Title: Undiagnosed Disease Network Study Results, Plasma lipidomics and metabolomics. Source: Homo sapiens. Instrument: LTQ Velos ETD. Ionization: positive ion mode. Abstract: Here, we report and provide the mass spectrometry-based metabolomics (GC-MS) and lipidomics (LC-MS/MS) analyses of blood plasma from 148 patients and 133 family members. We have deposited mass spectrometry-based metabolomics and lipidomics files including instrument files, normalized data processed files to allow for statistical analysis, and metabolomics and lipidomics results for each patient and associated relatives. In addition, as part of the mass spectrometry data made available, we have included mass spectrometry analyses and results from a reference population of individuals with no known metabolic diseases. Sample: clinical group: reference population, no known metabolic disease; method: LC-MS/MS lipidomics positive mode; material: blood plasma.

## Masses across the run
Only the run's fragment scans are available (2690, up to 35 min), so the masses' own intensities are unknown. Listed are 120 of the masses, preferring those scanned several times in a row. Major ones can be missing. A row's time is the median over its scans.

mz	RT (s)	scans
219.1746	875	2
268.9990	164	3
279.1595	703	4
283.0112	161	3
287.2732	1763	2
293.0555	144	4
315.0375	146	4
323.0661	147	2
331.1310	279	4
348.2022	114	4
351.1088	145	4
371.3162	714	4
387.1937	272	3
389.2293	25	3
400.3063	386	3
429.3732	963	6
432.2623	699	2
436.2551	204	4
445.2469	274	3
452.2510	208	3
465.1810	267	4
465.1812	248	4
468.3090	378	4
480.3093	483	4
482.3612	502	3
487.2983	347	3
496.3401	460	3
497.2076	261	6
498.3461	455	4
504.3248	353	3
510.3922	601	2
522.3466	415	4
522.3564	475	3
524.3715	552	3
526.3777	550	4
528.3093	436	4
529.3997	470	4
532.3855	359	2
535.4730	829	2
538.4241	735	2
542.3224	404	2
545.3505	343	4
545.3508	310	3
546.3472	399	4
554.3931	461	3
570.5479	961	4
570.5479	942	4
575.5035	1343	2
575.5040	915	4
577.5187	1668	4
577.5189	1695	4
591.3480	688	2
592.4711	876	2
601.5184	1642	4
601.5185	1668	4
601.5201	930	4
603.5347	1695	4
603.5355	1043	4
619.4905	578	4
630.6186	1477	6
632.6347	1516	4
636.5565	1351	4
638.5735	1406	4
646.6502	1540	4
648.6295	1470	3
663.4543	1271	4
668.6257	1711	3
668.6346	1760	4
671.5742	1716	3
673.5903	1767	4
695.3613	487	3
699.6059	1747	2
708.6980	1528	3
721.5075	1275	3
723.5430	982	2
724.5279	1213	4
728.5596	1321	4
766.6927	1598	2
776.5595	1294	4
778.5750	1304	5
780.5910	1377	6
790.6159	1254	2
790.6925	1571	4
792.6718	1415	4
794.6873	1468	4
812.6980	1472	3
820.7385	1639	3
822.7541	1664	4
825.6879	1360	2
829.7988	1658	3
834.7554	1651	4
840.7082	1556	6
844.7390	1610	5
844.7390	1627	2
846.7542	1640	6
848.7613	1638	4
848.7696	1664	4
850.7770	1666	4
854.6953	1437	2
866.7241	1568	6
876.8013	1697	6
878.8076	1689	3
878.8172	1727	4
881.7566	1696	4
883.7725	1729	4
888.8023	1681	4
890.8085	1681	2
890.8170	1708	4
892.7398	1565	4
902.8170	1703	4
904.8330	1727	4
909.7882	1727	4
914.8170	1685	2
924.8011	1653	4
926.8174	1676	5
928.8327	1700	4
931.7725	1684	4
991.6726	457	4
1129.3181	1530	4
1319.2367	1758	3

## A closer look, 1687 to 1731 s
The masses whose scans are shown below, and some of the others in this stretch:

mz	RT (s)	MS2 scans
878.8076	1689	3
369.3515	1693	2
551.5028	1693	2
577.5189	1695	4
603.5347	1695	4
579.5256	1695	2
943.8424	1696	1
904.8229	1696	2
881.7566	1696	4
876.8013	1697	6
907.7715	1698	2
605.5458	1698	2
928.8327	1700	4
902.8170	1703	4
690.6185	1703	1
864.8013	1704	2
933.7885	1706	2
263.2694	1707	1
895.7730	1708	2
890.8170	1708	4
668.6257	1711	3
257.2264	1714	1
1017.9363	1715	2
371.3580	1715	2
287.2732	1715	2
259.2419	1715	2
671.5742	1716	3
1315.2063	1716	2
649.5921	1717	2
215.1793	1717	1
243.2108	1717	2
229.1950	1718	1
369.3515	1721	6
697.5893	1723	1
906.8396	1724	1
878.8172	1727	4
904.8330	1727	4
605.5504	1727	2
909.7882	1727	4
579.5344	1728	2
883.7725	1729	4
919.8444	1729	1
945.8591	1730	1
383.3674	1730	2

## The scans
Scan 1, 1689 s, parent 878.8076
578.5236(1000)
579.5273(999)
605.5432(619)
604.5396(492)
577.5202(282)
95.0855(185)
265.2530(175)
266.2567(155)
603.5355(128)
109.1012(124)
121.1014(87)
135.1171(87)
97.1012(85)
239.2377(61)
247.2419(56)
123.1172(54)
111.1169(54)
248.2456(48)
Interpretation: Ion formula probably C55H106NO6+. What was isolated is the M+2 isotope of that ion.

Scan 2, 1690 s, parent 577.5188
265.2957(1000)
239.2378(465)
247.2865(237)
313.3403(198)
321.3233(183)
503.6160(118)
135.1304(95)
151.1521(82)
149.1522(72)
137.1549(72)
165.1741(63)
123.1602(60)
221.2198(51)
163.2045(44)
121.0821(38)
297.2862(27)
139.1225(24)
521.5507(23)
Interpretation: Ion formula probably C37H69O4+.

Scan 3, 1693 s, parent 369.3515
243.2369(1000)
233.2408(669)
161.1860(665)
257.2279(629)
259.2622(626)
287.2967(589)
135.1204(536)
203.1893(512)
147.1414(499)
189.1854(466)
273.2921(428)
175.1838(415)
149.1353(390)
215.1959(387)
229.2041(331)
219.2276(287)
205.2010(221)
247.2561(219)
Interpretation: Ion formula probably C27H45+. A better scan would help confirm this. Much of the strong signal is not assigned to this ion.

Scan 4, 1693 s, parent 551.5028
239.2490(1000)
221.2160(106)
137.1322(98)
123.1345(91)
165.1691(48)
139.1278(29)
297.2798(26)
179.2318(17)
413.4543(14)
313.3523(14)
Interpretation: The ion is C35H67O4+. A better scan would help confirm this.

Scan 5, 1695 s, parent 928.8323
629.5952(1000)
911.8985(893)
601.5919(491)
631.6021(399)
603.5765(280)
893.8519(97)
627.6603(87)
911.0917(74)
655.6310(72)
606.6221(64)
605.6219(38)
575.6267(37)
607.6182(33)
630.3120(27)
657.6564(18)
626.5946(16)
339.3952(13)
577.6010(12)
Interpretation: Ion formula probably C59H110NO6+. A better scan would help confirm this. (p = 0.84).
Annotated peaks:
- 631.6021 C42H79O3+
- 606.6221 C40H80NO2+
- 601.5919 C41H77O2+

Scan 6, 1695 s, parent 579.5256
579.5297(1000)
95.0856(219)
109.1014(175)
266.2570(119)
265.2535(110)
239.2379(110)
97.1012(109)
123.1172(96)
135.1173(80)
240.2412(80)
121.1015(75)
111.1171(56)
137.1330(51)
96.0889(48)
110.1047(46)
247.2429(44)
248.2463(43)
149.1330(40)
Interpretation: Low-mass fragments fit 149.1330 C11H17+, 137.1330 C10H17+, 135.1173 C10H15+, 123.1172 C9H15+, 121.1015 C9H13+, 111.1171 C8H15+, 109.1014 C8H13+, 97.1012 C7H13+, 95.0856 C7H11+.

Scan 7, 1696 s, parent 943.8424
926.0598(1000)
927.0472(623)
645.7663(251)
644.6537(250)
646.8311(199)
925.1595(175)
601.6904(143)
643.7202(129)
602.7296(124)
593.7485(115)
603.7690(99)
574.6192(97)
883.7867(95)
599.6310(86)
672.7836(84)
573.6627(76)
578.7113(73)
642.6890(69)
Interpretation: Ion formula probably C59H111N2O6+. Another ion of the same compound would help confirm this.

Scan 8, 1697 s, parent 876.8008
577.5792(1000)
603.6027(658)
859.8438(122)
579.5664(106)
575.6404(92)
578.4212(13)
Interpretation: The ion is C55H106NO6+. (p = 0.98) Class: Glycerolipids. A better scan would help confirm this.

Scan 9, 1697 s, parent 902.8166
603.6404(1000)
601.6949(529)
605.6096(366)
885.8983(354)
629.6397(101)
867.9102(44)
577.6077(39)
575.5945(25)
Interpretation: The ion is C57H108NO6+. A better scan would help confirm this.

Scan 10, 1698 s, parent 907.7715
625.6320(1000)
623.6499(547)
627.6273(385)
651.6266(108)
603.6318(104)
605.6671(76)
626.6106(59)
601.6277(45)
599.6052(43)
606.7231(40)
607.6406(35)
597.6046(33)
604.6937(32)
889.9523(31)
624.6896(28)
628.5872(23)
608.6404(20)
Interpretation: Likely formula C57H104O6 ([M+Na]+, ion C57H104NaO6+). (p = 0.91). Class: Glycerolipids. A better scan would help confirm this.
Annotated peaks:
- 627.6273 C40H83O4+
- 625.6320 C44H81O+

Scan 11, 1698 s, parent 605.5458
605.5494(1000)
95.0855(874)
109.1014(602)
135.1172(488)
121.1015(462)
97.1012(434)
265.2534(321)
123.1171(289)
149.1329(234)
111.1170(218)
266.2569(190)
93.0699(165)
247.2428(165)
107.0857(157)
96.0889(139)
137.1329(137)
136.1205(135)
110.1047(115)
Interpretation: Low-mass fragments fit 149.1329 C11H17+, 137.1329 C10H17+, 135.1172 C10H15+, 123.1171 C9H15+, 121.1015 C9H13+, 111.1170 C8H15+, 109.1014 C8H13+, 107.0857 C8H11+, 97.1012 C7H13+, 95.0855 C7H11+, 93.0699 C7H9+. Candidate ion formulas, none certain: C34H73N2O6+, score 0.43.

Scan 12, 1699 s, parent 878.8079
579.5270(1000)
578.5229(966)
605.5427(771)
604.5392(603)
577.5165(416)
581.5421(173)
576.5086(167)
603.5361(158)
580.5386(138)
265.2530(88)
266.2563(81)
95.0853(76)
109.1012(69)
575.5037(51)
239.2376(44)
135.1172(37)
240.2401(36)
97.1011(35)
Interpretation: The ion is C55H106NO6+. What was isolated is the M+2 isotope of that ion.

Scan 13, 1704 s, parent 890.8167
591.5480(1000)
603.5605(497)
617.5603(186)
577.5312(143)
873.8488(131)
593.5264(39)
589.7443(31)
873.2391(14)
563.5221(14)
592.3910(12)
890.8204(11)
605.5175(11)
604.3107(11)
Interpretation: The ion is C56H108NO6+. A better scan would help confirm this.

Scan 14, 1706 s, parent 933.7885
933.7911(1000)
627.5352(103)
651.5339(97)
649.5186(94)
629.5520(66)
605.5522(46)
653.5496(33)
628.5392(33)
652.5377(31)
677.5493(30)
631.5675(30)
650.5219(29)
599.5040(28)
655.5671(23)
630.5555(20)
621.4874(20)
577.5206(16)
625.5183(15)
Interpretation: Ion formula probably C59H106NaO6+.
Annotated peaks:
- 933.7911 C59H106NaO6+ precursor
- 677.5493 C43H74NaO4+
- 649.5186 C41H70NaO4+
- 629.5520 C41H73O4+
- 621.4874 C39H66NaO4+
- 605.5522 C39H73O4+
- 577.5206 C37H69O4+

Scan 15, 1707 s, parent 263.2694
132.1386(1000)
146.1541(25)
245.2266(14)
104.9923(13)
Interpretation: Ion formula probably C14H35N2O2+. (p = 0.74).
Annotated peaks:
- 132.1386 C7H18NO+

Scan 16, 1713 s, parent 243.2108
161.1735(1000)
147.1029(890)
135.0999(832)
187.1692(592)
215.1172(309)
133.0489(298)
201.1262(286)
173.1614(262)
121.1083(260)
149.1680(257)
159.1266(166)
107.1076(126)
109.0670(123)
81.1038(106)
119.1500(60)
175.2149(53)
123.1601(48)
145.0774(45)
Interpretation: The ion is C18H27+. A better scan would help confirm this. Much of the strong signal is not assigned to this ion.

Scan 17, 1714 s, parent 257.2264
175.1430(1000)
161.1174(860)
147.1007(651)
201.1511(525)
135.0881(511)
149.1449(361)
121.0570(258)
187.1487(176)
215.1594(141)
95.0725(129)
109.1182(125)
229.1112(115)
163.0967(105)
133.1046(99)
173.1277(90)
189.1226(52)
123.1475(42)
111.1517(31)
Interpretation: The ion is C19H29+. A better scan would help confirm this. Much of the strong signal is not assigned to this ion.

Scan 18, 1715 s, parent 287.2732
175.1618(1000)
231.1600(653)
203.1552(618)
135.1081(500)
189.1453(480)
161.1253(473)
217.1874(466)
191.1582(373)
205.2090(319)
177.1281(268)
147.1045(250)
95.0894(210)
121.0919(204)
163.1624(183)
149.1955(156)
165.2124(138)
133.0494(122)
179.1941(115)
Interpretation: The ion is C21H35+. A better scan would help confirm this. Much of the strong signal is not assigned to this ion.

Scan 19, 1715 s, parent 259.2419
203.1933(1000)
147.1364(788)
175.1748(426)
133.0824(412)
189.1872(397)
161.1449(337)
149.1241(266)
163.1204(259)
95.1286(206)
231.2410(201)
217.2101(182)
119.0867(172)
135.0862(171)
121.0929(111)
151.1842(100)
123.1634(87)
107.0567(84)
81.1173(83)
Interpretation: The ion is C19H31+. A better scan would help confirm this. Much of the strong signal is not assigned to this ion.

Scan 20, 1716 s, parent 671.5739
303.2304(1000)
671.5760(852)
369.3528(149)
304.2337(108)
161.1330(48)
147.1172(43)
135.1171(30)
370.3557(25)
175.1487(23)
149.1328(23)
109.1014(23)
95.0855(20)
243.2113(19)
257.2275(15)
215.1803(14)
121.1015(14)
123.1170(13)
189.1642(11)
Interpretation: [M+Na]+ of C45H76O2. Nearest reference: CE 18:2; the fit is partial. Double-bond position and branching are not determined. Compound class: cholesteryl ester.
Annotated peaks:
- 671.5760 C45H76NaO2+ precursor
- 369.3528 C27H45+
- 303.2304 C18H32NaO2+
- 161.1330 C12H17+
- 121.1015 C9H13+

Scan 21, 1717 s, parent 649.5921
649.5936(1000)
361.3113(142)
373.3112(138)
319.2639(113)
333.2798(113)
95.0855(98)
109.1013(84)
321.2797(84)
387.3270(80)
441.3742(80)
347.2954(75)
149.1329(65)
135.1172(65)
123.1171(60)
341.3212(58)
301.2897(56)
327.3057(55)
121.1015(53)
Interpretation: Elutes with scan 20, and together they fit one molecule, C45H76O2, as [M+Na]+ there and [M+H]+ here. The ion is then C45H77O2+.
Annotated peaks:
- 649.5936 C45H77O2+ precursor
- 441.3742 C30H49O2+
- 387.3270 C26H43O2+
- 373.3112 C25H41O2+
- 361.3113 C24H41O2+
- 347.2954 C23H39O2+
- 341.3212 C25H41+
- 333.2798 C22H37O2+
- 327.3057 C24H39+
- 321.2797 C21H37O2+
- 319.2639 C21H35O2+
- 301.2897 C22H37+
- 149.1329 C11H17+
- 135.1172 C10H15+
- 123.1171 C9H15+
- 121.1015 C9H13+
- 109.1013 C8H13+
- 95.0855 C7H11+

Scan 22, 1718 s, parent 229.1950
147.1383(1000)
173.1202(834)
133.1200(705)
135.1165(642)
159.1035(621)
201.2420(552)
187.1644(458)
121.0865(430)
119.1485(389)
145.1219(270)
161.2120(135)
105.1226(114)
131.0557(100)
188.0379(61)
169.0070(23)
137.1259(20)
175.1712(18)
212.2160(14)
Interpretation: Low-mass fragments fit 135.1165 C10H15+.

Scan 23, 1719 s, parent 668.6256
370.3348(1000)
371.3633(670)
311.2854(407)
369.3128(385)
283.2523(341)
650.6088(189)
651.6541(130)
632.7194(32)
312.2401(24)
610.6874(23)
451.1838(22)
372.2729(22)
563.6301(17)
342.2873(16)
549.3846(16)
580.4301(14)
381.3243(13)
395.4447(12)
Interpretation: Ion formula probably C45H80NO2+. What was isolated is the M+2 isotope of that ion.

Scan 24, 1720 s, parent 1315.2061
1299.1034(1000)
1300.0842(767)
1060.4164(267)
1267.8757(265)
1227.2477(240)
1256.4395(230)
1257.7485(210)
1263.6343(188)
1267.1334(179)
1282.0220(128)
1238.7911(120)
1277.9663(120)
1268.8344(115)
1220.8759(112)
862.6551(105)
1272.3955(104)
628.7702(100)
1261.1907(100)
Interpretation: Ion formula probably C90H156NO4+. Another ion of the same compound would help confirm this. Much of the strong signal is not assigned to this ion.

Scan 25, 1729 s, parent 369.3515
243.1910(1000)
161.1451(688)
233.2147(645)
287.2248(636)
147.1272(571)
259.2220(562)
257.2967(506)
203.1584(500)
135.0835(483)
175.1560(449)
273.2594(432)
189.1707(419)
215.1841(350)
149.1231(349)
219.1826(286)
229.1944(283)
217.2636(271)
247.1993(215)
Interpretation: Ion formula probably C27H45+. A better scan would help confirm this. Much of the strong signal is not assigned to this ion.

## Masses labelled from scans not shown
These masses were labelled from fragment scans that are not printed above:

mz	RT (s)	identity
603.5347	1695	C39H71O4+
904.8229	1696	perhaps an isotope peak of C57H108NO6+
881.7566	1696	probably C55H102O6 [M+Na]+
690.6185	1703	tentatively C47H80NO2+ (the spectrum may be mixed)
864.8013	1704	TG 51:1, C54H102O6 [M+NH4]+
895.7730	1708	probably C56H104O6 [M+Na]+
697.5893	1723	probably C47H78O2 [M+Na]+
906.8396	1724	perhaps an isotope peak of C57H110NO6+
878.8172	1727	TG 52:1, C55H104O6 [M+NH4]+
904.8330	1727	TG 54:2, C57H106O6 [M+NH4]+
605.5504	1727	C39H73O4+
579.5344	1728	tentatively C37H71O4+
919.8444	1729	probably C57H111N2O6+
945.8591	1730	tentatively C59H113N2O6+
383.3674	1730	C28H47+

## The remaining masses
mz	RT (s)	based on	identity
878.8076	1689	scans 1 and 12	perhaps an isotope peak of C55H106NO6+
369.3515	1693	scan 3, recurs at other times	tentatively C27H45+ (the spectrum may be mixed) (perhaps background, or a peak's tail)
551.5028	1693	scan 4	probably C35H67O4+
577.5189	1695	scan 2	tentatively C37H69O4+
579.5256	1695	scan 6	unknown
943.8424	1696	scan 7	tentatively C59H111N2O6+
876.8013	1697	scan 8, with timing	probably [M+NH4]+ of the molecule that gives 881.7566 (C55H102O6)
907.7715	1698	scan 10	probably C57H104O6 [M+Na]+
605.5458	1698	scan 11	unknown
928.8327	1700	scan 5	tentatively C59H110NO6+
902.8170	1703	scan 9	probably C57H108NO6+
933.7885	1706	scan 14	tentatively C59H106NaO6+
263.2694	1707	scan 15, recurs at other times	tentatively C14H35N2O2+ (perhaps background, or a peak's tail)
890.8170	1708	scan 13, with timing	probably [M+NH4]+ of the molecule that gives 895.7730 (C56H104O6)
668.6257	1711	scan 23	perhaps an isotope peak of C45H80NO2+
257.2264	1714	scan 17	probably C19H29+ (the spectrum may be mixed)
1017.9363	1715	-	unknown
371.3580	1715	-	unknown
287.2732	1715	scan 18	probably C21H35+ (the spectrum may be mixed)
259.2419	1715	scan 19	probably C19H31+ (the spectrum may be mixed)
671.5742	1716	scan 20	tentatively CE 18:2 or an isomer, C45H76O2 [M+Na]+
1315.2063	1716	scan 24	tentatively C90H156NO4+ (the spectrum may be mixed)
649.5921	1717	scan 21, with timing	probably [M+H]+ of the molecule that gives 671.5742 (tentatively CE 18:2 or an isomer)
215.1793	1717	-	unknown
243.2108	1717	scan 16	probably C18H27+ (the spectrum may be mixed)
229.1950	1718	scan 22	unknown
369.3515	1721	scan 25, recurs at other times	tentatively C27H45+ (the spectrum may be mixed) (perhaps background, or a peak's tail)
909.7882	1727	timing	probably [M+Na]+ of the molecule that gives 904.8330 (TG 54:2)
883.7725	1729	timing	probably [M+Na]+ of the molecule that gives 878.8172 (TG 52:1)

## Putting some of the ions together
- At 1696 s, 2 masses probably come from one molecule, C55H102O6: 881.7566 [M+Na]+ and 876.8013 [M+NH4]+.
- At 1708 s, 2 masses probably come from one molecule, C56H104O6: 895.7730 [M+Na]+ and 890.8170 [M+NH4]+.
- At 1716 s, 2 masses probably come from one molecule, tentatively CE 18:2 or an isomer (C45H76O2): 671.5742 [M+Na]+ and 649.5921 [M+H]+.
- At 1727 s, 2 masses probably come from one molecule, TG 52:1 (C55H104O6): 878.8172 [M+NH4]+ and 883.7725 [M+Na]+.
- At 1727 s, 2 masses probably come from one molecule, TG 54:2 (C57H106O6): 904.8330 [M+NH4]+ and 909.7882 [M+Na]+.